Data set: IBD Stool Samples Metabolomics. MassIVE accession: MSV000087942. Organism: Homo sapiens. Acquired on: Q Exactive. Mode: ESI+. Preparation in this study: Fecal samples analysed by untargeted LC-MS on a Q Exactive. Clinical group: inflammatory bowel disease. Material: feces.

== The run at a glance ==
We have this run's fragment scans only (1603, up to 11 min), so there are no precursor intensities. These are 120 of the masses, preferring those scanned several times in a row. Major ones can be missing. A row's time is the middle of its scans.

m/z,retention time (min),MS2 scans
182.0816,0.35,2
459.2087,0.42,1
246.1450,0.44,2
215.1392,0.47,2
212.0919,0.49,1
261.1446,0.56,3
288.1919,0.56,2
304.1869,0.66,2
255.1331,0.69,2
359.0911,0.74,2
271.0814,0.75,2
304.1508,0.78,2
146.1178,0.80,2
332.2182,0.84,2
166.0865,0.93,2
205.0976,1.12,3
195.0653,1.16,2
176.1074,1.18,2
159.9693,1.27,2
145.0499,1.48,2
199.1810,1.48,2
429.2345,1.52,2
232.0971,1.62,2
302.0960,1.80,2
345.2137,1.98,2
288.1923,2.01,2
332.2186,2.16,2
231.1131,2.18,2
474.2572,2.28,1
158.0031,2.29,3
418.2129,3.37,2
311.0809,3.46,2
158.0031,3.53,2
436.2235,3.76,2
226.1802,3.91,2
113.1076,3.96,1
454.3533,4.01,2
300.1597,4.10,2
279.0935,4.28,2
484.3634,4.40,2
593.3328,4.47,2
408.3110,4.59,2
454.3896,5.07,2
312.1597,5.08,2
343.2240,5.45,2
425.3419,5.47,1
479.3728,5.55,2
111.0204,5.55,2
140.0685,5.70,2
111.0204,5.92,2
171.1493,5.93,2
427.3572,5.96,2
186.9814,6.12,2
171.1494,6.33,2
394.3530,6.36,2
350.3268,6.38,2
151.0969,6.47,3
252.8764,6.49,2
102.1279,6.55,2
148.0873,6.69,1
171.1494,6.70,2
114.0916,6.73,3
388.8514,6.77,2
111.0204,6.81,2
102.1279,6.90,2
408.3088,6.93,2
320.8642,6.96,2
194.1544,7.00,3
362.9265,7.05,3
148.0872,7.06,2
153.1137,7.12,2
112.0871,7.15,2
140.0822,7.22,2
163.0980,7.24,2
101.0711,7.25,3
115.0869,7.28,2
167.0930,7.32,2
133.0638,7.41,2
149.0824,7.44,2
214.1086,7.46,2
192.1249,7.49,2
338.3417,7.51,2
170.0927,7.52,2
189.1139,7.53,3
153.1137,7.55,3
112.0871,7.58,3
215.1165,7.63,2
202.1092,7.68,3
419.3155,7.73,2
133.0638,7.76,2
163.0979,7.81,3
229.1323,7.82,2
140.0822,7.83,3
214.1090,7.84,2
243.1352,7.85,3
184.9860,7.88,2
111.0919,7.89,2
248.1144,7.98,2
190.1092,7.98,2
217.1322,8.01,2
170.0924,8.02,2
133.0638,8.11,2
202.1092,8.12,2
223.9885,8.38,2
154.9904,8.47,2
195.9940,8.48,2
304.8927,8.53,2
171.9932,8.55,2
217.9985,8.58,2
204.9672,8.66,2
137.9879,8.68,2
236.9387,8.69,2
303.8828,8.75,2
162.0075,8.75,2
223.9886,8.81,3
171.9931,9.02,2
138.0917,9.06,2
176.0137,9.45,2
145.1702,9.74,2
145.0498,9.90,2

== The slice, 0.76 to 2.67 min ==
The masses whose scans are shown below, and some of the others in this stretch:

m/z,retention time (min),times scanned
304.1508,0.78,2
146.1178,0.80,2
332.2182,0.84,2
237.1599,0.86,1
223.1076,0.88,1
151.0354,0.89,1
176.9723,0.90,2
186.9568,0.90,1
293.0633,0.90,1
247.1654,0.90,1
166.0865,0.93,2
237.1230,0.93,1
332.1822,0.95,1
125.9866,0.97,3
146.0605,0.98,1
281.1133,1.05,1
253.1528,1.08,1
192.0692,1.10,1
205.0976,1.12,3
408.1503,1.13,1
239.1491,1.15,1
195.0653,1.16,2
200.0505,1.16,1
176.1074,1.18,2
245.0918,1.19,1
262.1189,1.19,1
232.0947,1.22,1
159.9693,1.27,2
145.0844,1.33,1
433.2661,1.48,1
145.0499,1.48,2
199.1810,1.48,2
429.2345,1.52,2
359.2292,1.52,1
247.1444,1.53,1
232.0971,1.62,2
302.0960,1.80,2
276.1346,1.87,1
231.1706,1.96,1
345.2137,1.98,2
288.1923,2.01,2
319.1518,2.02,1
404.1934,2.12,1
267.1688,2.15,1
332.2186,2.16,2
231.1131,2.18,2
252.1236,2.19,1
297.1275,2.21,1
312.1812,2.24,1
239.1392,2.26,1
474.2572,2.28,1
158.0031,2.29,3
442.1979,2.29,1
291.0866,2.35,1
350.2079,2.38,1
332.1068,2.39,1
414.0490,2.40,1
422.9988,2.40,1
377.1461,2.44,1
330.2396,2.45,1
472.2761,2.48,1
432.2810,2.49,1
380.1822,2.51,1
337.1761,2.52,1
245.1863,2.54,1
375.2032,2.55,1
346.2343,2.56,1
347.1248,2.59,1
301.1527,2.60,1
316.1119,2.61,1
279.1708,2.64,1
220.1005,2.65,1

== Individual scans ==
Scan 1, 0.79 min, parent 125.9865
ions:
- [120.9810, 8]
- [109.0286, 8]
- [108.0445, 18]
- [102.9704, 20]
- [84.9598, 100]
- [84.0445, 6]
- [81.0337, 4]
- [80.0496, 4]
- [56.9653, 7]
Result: Likely calcium adduct ion: CaC3H4NO2+.

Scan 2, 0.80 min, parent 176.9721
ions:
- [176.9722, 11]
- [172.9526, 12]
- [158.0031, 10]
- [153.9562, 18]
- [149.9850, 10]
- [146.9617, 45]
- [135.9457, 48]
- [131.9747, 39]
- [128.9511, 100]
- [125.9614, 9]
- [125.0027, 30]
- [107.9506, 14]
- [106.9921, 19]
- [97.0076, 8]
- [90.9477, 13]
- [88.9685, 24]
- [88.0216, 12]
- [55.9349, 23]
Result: Likely inorganic or metal-containing ion.

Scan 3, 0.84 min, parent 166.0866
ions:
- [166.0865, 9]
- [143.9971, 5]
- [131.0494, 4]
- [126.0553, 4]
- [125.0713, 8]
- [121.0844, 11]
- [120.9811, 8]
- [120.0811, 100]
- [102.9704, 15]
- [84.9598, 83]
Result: Composition C9H12NO2+; not identified further. Possibly formed in the source. Some main peaks are unassigned, so the spectrum may be mixed.

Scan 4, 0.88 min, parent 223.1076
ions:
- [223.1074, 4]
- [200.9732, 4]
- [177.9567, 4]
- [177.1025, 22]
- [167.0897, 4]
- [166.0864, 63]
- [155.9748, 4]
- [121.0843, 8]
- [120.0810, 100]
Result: C11H14N2O3, seen as [M+H]+. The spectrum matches Glycyl-L-phenylalanine, NCC(=O)NC(Cc1ccccc1)C(=O)O (MSI level 2).
Peaks: 223.1074 C11H15N2O3+ precursor | 177.1025 C10H13N2O+ | 166.0864 C9H12NO2+ (*NC(Cc1ccccc1)C(=O)O) | 120.0810 C8H10N+ phenylalanine immonium

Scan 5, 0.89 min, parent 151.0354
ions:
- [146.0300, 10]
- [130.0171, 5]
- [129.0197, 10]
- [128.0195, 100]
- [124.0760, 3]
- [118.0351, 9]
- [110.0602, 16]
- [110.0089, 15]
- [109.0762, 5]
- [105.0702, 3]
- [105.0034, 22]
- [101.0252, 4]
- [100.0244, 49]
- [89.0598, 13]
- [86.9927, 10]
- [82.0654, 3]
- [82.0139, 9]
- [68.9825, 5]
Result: Likely magnesium adduct ion: MgC5H7N2O2+.

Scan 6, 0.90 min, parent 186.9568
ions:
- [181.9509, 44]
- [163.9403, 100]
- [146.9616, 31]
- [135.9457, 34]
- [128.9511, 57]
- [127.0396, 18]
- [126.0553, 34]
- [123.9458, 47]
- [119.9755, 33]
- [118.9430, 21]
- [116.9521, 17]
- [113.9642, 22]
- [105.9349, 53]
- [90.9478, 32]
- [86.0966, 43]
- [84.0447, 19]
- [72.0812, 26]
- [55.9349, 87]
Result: Likely inorganic or metal-containing ion.

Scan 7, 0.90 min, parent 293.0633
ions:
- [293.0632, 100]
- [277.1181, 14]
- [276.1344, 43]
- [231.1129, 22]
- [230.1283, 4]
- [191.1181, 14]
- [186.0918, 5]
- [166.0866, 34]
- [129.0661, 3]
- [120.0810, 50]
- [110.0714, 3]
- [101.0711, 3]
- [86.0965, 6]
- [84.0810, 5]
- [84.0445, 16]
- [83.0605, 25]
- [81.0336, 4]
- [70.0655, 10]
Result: Low-mass fragments fit 129.0661 C5H9N2O2+, 110.0714 C5H8N3+, 101.0711 C4H9N2O+, 86.0965 C5H12N+, 84.0810 C5H10N+, 84.0445 C4H6NO+, 83.0605 C4H7N2+, 81.0336 C5H5O+, 70.0655 C4H8N+. Formula: undetermined. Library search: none.

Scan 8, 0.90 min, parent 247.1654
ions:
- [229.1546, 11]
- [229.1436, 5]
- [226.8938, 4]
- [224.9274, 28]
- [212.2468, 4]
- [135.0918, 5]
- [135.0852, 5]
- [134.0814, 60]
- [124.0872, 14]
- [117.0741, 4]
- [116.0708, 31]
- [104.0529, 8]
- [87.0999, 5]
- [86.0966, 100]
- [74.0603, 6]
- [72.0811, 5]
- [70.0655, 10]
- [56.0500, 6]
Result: Ion C11H23N2O4+, likely [M+H]+ of C11H22N2O4; structure open. Class: Carboxylic acids and derivatives.
Peaks: 229.1546 C11H21N2O3+ | 135.0918 C8H11N2+ | 134.0814 C5H12NO3+ | 116.0708 C5H10NO2+ | 86.0966 C5H12N+ | 74.0603 C3H8NO+ | 72.0811 C4H10N+ | 70.0655 C4H8N+ | 56.0500 C3H6N+

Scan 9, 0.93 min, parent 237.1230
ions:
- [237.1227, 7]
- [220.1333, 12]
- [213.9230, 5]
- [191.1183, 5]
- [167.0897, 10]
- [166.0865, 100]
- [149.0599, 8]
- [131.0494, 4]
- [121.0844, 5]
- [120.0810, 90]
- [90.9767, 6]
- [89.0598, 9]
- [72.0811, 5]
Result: Composition C12H17N2O3+; not identified further. Class: Carboxylic acids and derivatives.
Peaks: 237.1227 C12H17N2O3+ precursor | 191.1183 C11H15N2O+ | 166.0865 C9H12NO2+ | 149.0599 C9H9O2+ | 131.0494 C9H7O+ | 120.0810 C8H10N+ | 72.0811 C4H10N+
Possible structures for C12H16N2O3 [M+H]+ (probability): Ala-phe, CC(N)C(=O)NC(Cc1ccccc1)C(=O)O 0.29 | 2-(ethylcarbamoylamino)-3-phenylpropanoic acid, CCNC(=O)NC(Cc1ccccc1)C(=O)O 0.08 | beta-Ala-Phe, NCCC(=O)NC(Cc1ccccc1)C(=O)O 0.03 | not listed 0.60

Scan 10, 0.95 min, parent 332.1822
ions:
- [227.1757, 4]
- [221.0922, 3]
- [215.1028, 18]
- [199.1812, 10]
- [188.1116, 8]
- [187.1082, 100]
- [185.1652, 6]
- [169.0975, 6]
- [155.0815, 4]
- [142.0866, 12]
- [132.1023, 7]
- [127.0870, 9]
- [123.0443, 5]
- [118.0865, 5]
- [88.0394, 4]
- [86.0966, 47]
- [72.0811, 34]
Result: Tentatively Asp-Val-Val, CC(C)C(NC(=O)C(NC(=O)C(N)CC(=O)O)C(C)C)C(=O)O or a related isomer (C14H25N3O6, [M+H]+).
Peaks: 215.1028 C9H15N2O4+ | 199.1812 C11H23N2O+ | 187.1082 C8H15N2O3+ | 185.1652 C10H21N2O+ | 169.0975 C8H13N2O2+ | 142.0866 C7H12NO2+ | 132.1023 C6H14NO2+ | 127.0870 C6H11N2O+ | 123.0443 C7H7O2+ | 118.0865 C5H12NO2+ | 88.0394 C3H6NO2+ | 86.0966 C5H12N+ | 72.0811 C4H10N+

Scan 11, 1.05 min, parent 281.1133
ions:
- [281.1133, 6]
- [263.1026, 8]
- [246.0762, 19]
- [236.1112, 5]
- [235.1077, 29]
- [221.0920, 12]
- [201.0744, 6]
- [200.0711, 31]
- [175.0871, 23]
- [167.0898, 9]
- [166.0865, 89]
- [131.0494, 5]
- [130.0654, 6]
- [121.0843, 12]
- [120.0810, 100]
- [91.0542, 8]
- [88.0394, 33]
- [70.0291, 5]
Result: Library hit: Asp-Phe; C13H16N2O5; [M+H]+; NC(CC(=O)O)C(O)=NC(Cc1ccccc1)C(=O)O.
Peaks: 281.1133 C13H17N2O5+ precursor | 263.1026 C13H15N2O4+ | 246.0762 C13H12NO4+ | 235.1077 C12H15N2O3+ | 221.0920 C11H13N2O3+ (*C(N)C(O)=NC(Cc1ccccc1)C(=O)O) | 200.0711 C12H10NO2+ | 175.0871 C10H11N2O+ | 166.0865 C9H12NO2+ | 131.0494 C9H7O+ | 130.0654 C9H8N+ | 120.0810 C8H10N+ phenylalanine immonium | 91.0542 C7H7+ benzyl/tropylium | 88.0394 C3H6NO2+ | 70.0291 C3H4NO+

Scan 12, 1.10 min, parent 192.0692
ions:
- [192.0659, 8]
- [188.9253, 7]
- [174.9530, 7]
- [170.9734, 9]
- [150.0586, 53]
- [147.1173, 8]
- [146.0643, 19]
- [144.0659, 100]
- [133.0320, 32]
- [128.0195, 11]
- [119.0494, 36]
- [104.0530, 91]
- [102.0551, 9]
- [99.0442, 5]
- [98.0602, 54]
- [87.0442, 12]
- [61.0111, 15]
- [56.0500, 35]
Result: [M+H]+ of C7H13NO3S. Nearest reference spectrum N-acetyl-dl-methionine, CC(O)=NC(CCSC)C(=O)O; the fit is partial, so an isomer is as likely. Could also be CCCC(=O)NC(CS)C(=O)O.
Peaks: 150.0586 C5H12NO2S+ | 146.0643 C6H12NOS+ | 144.0659 C6H10NO3+ | 133.0320 C5H9O2S+ | 104.0530 C4H10NS+ | 102.0551 C4H8NO2+ | 98.0602 C5H8NO+ | 61.0111 C2H5S+ | 56.0500 C3H6N+

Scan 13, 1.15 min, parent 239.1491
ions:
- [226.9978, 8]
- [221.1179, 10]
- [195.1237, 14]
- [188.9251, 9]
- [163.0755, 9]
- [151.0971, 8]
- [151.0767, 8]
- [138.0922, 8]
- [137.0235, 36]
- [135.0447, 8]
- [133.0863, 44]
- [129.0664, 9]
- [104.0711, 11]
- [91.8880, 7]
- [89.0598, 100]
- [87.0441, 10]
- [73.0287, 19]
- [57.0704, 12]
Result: Ion C10H23O6+, likely [M+H]+ of C10H22O6; structure open.
Peaks: 195.1237 C8H19O5+ | 151.0971 C6H15O4+ | 133.0863 C6H13O3+ | 89.0598 C4H9O2+ | 87.0441 C4H7O2+ | 73.0287 C3H5O2+ | 57.0704 C4H9+
Possible structures for C10H22O6 [M+H]+ (probability): pentaethylene glycol, OCCOCCOCCOCCOCCO 0.44 | not listed 0.56

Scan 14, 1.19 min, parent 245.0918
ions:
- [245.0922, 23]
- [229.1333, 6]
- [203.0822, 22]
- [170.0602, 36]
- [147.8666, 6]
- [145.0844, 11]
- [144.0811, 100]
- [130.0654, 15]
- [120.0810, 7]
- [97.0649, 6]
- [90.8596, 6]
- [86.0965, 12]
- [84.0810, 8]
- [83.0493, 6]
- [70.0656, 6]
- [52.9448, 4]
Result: Composition C13H13N2O3+; not identified further.
Peaks: 245.0922 C13H13N2O3+ precursor | 203.0822 C11H11N2O2+ | 170.0602 C11H8NO+ | 144.0811 C10H10N+ | 130.0654 C9H8N+ | 120.0810 C8H10N+ | 97.0649 C6H9O+ | 83.0493 C5H7O+ | 70.0656 C4H8N+
Possible structures for C13H12N2O3 [M+H]+ (probability): 2-[2-(1H-indol-3-yl)-4-oxoazetidin-1-yl]acetic acid, O=C(O)CN1C(=O)CC1c1c[nH]c2ccccc12 0.13 | O=Cn1c2c(c3ccccc31)CC(C(=O)O)NC2 0.09 | not listed 0.78

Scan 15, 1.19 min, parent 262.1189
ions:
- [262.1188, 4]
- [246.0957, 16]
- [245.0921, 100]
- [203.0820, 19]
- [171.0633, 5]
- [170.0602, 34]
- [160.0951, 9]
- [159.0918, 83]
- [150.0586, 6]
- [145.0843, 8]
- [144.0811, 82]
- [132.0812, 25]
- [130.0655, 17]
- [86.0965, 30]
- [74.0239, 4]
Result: [M+H]+ of Trp-gly (C13H15N3O3); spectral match. NC(Cc1c[nH]c2ccccc12)C(=O)NCC(=O)O.
Peaks: 262.1188 C13H16N3O3+ precursor | 245.0921 C13H13N2O3+ | 203.0820 C11H11N2O2+ | 170.0602 C11H8NO+ | 159.0918 C10H11N2+ tryptophan immonium | 144.0811 C10H10N+ | 132.0812 C9H10N+ (*Cc1c[nH]c2ccccc12) | 130.0655 C9H8N+ indolylmethyl (quinolinium) | 74.0239 C2H4NO2+

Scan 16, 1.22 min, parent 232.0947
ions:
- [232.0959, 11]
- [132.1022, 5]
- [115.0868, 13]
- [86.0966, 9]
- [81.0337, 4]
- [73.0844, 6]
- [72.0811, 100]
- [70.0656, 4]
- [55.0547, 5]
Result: Composition C11H15NNaO3+; not identified further. This ion alone may not settle the call.
Peaks: 232.0959 C11H15NNaO3+ precursor | 86.0966 C5H12N+ | 72.0811 C4H10N+ | 55.0547 C4H7+

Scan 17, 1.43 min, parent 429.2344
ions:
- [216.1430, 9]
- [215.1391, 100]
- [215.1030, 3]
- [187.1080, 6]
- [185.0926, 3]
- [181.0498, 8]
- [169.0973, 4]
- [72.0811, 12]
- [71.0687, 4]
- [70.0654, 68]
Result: Ion C19H33N4O7+, likely [M+H]+ of C19H32N4O7; structure open. Class: Polypeptides.
Peaks: 215.1391 C10H19N2O3+ | 187.1080 C8H15N2O3+ | 181.0498 C9H9O4+ | 72.0811 C4H10N+ | 70.0654 C4H8N+
Possible structures for C19H32N4O7 [M+H]+ (probability): CC(C)C(N)C(=O)NC(CC(=O)O)C(=O)N1CCCC1C(=O)NC(C(=O)O)C(C)C (in silico) 0.22 | not listed 0.78

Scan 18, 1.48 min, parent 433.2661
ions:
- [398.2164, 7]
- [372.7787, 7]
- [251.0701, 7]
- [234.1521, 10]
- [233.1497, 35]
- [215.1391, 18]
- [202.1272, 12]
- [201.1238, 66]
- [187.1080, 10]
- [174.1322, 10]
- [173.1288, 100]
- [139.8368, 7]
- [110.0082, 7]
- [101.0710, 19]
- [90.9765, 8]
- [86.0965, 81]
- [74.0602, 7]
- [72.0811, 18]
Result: Ion C19H37N4O7+, likely [M+H]+ of C19H36N4O7; structure open.
Peaks: 233.1497 C10H21N2O4+ | 215.1391 C10H19N2O3+ | 201.1238 C9H17N2O3+ | 187.1080 C8H15N2O3+ | 173.1288 C8H17N2O2+ | 110.0082 CH4NO5+ | 101.0710 C4H9N2O+ | 86.0965 C5H12N+ | 74.0602 C3H8NO+ | 72.0811 C4H10N+
Possible structures for C19H36N4O7 [M+H]+ (probability): CC(C)CC(NC(=O)C(NC(=O)C(N)C(C)O)C(C)C)C(=O)NC(C(=O)O)C(C)O (in silico) 0.08 | CCC(C)C(NC(=O)C(NC(=O)C(N)C(C)O)C(C)C)C(=O)NC(C(=O)O)C(C)O (in silico) 0.03 | not listed 0.89

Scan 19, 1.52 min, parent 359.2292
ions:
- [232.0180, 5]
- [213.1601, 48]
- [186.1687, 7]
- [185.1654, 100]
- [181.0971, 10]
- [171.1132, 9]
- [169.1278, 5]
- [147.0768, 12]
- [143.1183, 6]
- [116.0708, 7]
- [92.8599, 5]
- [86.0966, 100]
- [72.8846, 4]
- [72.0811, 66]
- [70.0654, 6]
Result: Ion C16H31N4O5+, likely [M+H]+ of C16H30N4O5; structure open.
Peaks: 213.1601 C11H21N2O2+ | 185.1654 C10H21N2O+ | 181.0971 C9H13N2O2+ | 171.1132 C8H15N2O2+ | 147.0768 C5H11N2O3+ | 143.1183 C7H15N2O+ | 116.0708 C5H10NO2+ | 86.0966 C5H12N+ | 72.0811 C4H10N+ | 70.0654 C4H8N+

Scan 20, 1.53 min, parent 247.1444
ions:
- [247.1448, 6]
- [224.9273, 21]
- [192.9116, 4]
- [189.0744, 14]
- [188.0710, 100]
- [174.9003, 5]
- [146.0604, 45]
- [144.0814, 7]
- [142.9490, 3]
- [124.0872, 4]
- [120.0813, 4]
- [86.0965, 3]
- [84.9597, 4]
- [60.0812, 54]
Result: C14H18N2O2, seen as [M+H]+. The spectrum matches Hypaphorine, C[N+](C)(C)C(Cc1c[nH]c2ccccc12)C(=O)[O-] (MSI level 2).
Peaks: 247.1448 C14H19N2O2+ precursor | 188.0710 C11H10NO2+ | 146.0604 C9H8NO+ | 144.0814 C10H10N+ | 60.0812 C3H10N+ protonated trimethylamine

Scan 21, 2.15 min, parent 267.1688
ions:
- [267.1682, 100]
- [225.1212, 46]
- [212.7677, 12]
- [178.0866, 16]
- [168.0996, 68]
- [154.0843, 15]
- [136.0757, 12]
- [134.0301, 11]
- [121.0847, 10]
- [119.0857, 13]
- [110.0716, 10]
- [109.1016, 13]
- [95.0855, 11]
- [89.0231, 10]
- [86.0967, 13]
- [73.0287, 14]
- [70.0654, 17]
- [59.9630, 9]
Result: Ion C12H24N2NaO3+, likely [M+Na]+ of C12H24N2O3; structure open. This scan alone may not settle the call.
Peaks: 267.1682 C12H24N2NaO3+ precursor | 225.1212 C9H18N2NaO3+ | 168.0996 C7H15NNaO2+ | 154.0843 C6H13NNaO2+ | 136.0757 C8H10NO+ | 119.0857 C9H11+ | 109.1016 C8H13+ | 95.0855 C7H11+ | 89.0231 C3H5O3+ | 86.0967 C5H12N+ | 73.0287 C3H5O2+ | 70.0654 C4H8N+
Possible structures for C12H24N2O3 [M+Na]+ (probability): Isoleucylisoleucine, CCC(C)C(N)C(=O)NC(C(=O)O)C(C)CC 0.04 | H-Ile-Leu-OH, CCC(C)C(N)C(=O)NC(CC(C)C)C(=O)O 0.03 | Leucylleucine, CC(C)CC(N)C(=O)NC(CC(C)C)C(=O)O 0.03 | not listed 0.90

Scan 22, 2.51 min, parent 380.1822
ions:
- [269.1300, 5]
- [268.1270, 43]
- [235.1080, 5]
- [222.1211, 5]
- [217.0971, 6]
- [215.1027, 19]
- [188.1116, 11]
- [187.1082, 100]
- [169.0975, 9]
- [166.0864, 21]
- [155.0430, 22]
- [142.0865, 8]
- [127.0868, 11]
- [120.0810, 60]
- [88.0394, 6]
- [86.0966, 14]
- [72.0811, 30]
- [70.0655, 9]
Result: Tentatively Asp-Val-Phe, CC(C)C(NC(=O)C(N)CC(=O)O)C(=O)NC(Cc1ccccc1)C(=O)O or a related isomer (C18H25N3O6, [M+H]+).
Peaks: 235.1080 C12H15N2O3+ | 217.0971 C12H13N2O2+ | 215.1027 C9H15N2O4+ | 187.1082 C8H15N2O3+ | 169.0975 C8H13N2O2+ | 166.0864 C9H12NO2+ | 142.0865 C7H12NO2+ | 127.0868 C6H11N2O+ | 120.0810 C8H10N+ | 88.0394 C3H6NO2+ | 86.0966 C5H12N+ | 72.0811 C4H10N+ | 70.0655 C4H8N+
Possible structures for C18H25N3O6 [M+H]+ (probability): Asp-Val-Phe, CC(C)C(NC(=O)C(N)CC(=O)O)C(=O)NC(Cc1ccccc1)C(=O)O 0.41 | not listed 0.59

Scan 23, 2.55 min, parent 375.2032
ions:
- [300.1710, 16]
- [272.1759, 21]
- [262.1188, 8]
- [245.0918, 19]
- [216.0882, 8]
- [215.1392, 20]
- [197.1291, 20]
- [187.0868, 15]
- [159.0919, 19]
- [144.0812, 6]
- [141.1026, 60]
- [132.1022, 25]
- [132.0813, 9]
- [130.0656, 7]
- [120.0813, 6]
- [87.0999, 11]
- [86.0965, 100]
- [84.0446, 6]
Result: Tentatively CCC(C)C(N)C(=O)NC(Cc1c[nH]c2ccccc12)C(=O)NCC(=O)O or a related isomer (C19H26N4O4, [M+H]+).
Peaks: 300.1710 C17H22N3O2+ | 272.1759 C16H22N3O+ | 262.1188 C13H16N3O3+ | 245.0918 C13H13N2O3+ | 215.1392 C10H19N2O3+ | 197.1291 C10H17N2O2+ | 187.0868 C11H11N2O+ | 159.0919 C10H11N2+ | 144.0812 C10H10N+ | 141.1026 C7H13N2O+ | 132.1022 C6H14NO2+ | 132.0813 C9H10N+ | 130.0656 C9H8N+ | 120.0813 C8H10N+ | 86.0965 C5H12N+ | 84.0446 C4H6NO+

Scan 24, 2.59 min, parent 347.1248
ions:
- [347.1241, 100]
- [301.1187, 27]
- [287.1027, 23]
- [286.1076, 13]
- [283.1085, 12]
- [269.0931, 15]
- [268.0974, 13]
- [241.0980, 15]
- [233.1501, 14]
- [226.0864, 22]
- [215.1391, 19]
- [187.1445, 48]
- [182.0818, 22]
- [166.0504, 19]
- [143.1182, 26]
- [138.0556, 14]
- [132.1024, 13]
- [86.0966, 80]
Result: Tentative composition C17H19N2O6+.
Peaks: 347.1241 C17H19N2O6+ precursor | 301.1187 C16H17N2O4+ | 287.1027 C15H15N2O4+ | 286.1076 C16H16NO4+ | 283.1085 C16H15N2O3+ | 269.0931 C15H13N2O3+ | 268.0974 C16H14NO3+ | 241.0980 C14H13N2O2+ | 226.0864 C14H12NO2+ | 182.0818 C9H12NO3+ | 166.0504 C8H8NO3+ | 138.0556 C7H8NO2+ | 86.0966 C5H12N+

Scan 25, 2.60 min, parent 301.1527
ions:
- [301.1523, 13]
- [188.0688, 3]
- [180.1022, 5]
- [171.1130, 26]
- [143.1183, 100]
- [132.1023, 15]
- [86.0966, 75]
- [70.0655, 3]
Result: Ion C15H22N2NaO3+, likely [M+Na]+ of C15H22N2O3; structure open. This scan alone may not settle the call.
Peaks: 301.1523 C15H22N2NaO3+ precursor | 180.1022 C10H14NO2+ | 171.1130 C8H15N2O2+ | 143.1183 C7H15N2O+ | 132.1023 C6H14NO2+ | 86.0966 C5H12N+

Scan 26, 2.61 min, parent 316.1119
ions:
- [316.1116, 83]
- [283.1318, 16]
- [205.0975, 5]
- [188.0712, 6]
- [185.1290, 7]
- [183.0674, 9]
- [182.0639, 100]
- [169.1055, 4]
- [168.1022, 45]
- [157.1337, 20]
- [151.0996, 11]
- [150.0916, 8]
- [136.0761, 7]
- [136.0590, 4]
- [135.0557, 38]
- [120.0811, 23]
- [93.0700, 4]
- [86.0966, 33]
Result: [M+H]+ of C16H17N3O2S, probably 5-O-Desmethyl Omeprazole Sulfide, COc1c(C)cnc(CSc2nc3ccc(O)cc3[nH]2)c1C. Class: Benzimidazoles.
Peaks: 316.1116 C16H18N3O2S+ precursor | 283.1318 C16H17N3O2+• | 205.0975 C11H13N2O2+ | 188.0712 C11H10NO2+ | 182.0639 C9H12NOS+ (*SCc1ncc(C)c(OC)c1C) | 168.1022 C9H14NO2+ | 151.0996 C9H13NO+• | 150.0916 C9H12NO+ (*Cc1ncc(C)c(OC)c1C) | 136.0761 C8H10NO+ (*c1ncc(C)c(OC)c1C) | 135.0557 C7H7N2O+ (*c1nc2ccc(O)cc2[nH]1) | 120.0811 C8H10N+ | 86.0966 C5H12N+
Possible structures for C16H17N3O2S [M+H]+ (probability): 5-O-Desmethyl Omeprazole Sulfide, COc1c(C)cnc(CSc2nc3ccc(O)cc3[nH]2)c1C 0.77 | not listed 0.23

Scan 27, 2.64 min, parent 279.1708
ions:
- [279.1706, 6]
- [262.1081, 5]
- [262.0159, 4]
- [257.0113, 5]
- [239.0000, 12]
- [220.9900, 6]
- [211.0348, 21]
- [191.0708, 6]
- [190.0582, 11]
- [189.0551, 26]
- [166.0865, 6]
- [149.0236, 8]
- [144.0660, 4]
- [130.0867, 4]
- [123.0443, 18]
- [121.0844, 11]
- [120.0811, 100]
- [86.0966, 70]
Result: Elutes with scan 25, and together they fit one molecule, C15H22N2O3, as [M+Na]+ there and [M+H]+ here. Tentatively H-Leu-Phe-OH, CC(C)CC(N)C(=O)NC(Cc1ccccc1)C(=O)O or a related isomer (C15H22N2O3, [M+H]+).
Peaks: 279.1706 C15H23N2O3+ precursor | 191.0708 C11H11O3+ | 166.0865 C9H12NO2+ | 149.0236 C8H5O3+ | 144.0660 C6H10NO3+ | 130.0867 C6H12NO2+ | 123.0443 C7H7O2+ | 120.0811 C8H10N+ | 86.0966 C5H12N+
Possible structures for C15H22N2O3 [M+H]+ (probability): H-Leu-Phe-OH, CC(C)CC(N)C(=O)NC(Cc1ccccc1)C(=O)O 0.34 | 2-(2-aminohexanoylamino)-3-phenylpropanoic acid, CCCCC(N)C(=O)NC(Cc1ccccc1)C(=O)O 0.04 | not listed 0.62

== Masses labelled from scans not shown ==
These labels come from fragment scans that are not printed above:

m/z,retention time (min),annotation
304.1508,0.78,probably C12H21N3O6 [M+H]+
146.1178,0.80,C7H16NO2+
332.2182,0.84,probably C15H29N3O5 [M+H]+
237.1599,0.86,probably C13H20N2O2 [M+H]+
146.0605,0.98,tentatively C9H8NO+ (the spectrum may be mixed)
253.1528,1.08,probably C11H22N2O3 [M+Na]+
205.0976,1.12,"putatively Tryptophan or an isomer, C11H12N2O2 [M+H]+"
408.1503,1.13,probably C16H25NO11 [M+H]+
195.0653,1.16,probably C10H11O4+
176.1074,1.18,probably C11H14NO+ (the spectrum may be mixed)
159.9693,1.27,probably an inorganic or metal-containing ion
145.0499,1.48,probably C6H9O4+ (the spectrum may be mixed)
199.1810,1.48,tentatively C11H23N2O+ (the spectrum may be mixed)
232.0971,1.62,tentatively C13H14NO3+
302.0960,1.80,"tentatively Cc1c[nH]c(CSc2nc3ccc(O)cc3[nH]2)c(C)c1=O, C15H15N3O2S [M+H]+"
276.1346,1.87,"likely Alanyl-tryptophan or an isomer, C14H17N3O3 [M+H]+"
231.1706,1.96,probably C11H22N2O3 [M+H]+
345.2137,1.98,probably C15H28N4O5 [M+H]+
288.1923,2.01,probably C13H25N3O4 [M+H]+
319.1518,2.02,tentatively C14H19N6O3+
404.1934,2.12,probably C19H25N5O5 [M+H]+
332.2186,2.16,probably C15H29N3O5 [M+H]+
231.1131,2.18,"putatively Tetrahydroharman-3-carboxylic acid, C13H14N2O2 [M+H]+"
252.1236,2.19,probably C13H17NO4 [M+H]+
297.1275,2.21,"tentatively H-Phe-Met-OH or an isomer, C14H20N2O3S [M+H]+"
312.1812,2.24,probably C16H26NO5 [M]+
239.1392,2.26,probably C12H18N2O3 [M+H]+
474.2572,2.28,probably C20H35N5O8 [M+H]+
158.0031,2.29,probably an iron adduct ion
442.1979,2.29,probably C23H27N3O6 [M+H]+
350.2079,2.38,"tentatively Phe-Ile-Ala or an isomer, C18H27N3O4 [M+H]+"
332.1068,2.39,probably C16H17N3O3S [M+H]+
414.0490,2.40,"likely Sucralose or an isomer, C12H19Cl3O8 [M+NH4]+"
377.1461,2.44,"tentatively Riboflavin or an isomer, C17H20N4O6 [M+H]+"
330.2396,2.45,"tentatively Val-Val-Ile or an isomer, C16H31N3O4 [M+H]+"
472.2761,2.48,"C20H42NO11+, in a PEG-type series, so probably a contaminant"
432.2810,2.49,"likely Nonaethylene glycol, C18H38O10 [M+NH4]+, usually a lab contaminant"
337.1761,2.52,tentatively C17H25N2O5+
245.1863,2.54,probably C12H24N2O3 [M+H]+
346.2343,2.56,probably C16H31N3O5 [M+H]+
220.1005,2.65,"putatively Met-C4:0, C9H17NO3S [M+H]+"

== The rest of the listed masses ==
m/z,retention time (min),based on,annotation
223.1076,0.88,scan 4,"putatively Glycyl-L-phenylalanine, C11H14N2O3 [M+H]+"
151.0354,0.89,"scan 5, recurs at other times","probably a magnesium adduct ion (perhaps background, or a peak's tail)"
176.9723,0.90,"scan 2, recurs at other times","probably an inorganic or metal-containing ion (perhaps background, or a peak's tail)"
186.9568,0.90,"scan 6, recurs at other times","probably an inorganic or metal-containing ion (perhaps background, or a peak's tail)"
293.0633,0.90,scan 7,no label
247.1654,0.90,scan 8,probably C11H22N2O4 [M+H]+
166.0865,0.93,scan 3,probably C9H12NO2+ (the spectrum may be mixed)
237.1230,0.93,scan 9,C12H17N2O3+
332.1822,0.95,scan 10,"tentatively Asp-Val-Val or an isomer, C14H25N3O6 [M+H]+"
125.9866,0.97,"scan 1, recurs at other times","probably a calcium adduct ion (perhaps background, or a peak's tail)"
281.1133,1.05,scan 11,"putatively Asp-Phe, C13H16N2O5 [M+H]+"
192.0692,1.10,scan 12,"tentatively N-acetyl-dl-methionine or an isomer, C7H13NO3S [M+H]+"
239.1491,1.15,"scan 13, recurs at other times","probably C10H22O6 [M+H]+ (perhaps background, or a peak's tail)"
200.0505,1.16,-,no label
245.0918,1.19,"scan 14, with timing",probably [M+H-NH3]+ of the molecule that gives 262.1189 (putatively Trp-gly)
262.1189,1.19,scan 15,"putatively Trp-gly, C13H15N3O3 [M+H]+"
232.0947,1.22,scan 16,probably C11H15NNaO3+
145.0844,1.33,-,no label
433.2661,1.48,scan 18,probably C19H36N4O7 [M+H]+
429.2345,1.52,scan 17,probably C19H32N4O7 [M+H]+
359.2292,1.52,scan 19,probably C16H30N4O5 [M+H]+
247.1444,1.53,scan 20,"putatively Hypaphorine, C14H18N2O2 [M+H]+"
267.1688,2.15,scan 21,probably C12H24N2O3 [M+Na]+
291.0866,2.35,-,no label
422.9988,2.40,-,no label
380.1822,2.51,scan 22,"tentatively Asp-Val-Phe or an isomer, C18H25N3O6 [M+H]+"
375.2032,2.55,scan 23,"tentatively CCC(C)C(N)C(=O)NC(Cc1c[nH]c2ccccc12)C(=O)NCC(=O)O or an isomer, C19H26N4O4 [M+H]+"
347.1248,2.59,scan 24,tentatively C17H19N2O6+
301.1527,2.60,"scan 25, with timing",probably [M+Na]+ of the molecule that gives 279.1708 (tentatively H-Leu-Phe-OH or an isomer)
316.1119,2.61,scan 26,"likely 5-O-Desmethyl Omeprazole Sulfide, C16H17N3O2S [M+H]+"
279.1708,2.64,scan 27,"tentatively H-Leu-Phe-OH or an isomer, C15H22N2O3 [M+H]+"

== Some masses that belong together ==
- At 1.19 min, 2 masses probably come from one molecule, putatively Trp-gly (C13H15N3O3): 262.1189 [M+H]+ and 245.0918 [M+H-NH3]+.
- At 2.64 min, 2 masses probably come from one molecule, tentatively H-Leu-Phe-OH or an isomer (C15H22N2O3): 279.1708 [M+H]+ and 301.1527 [M+Na]+.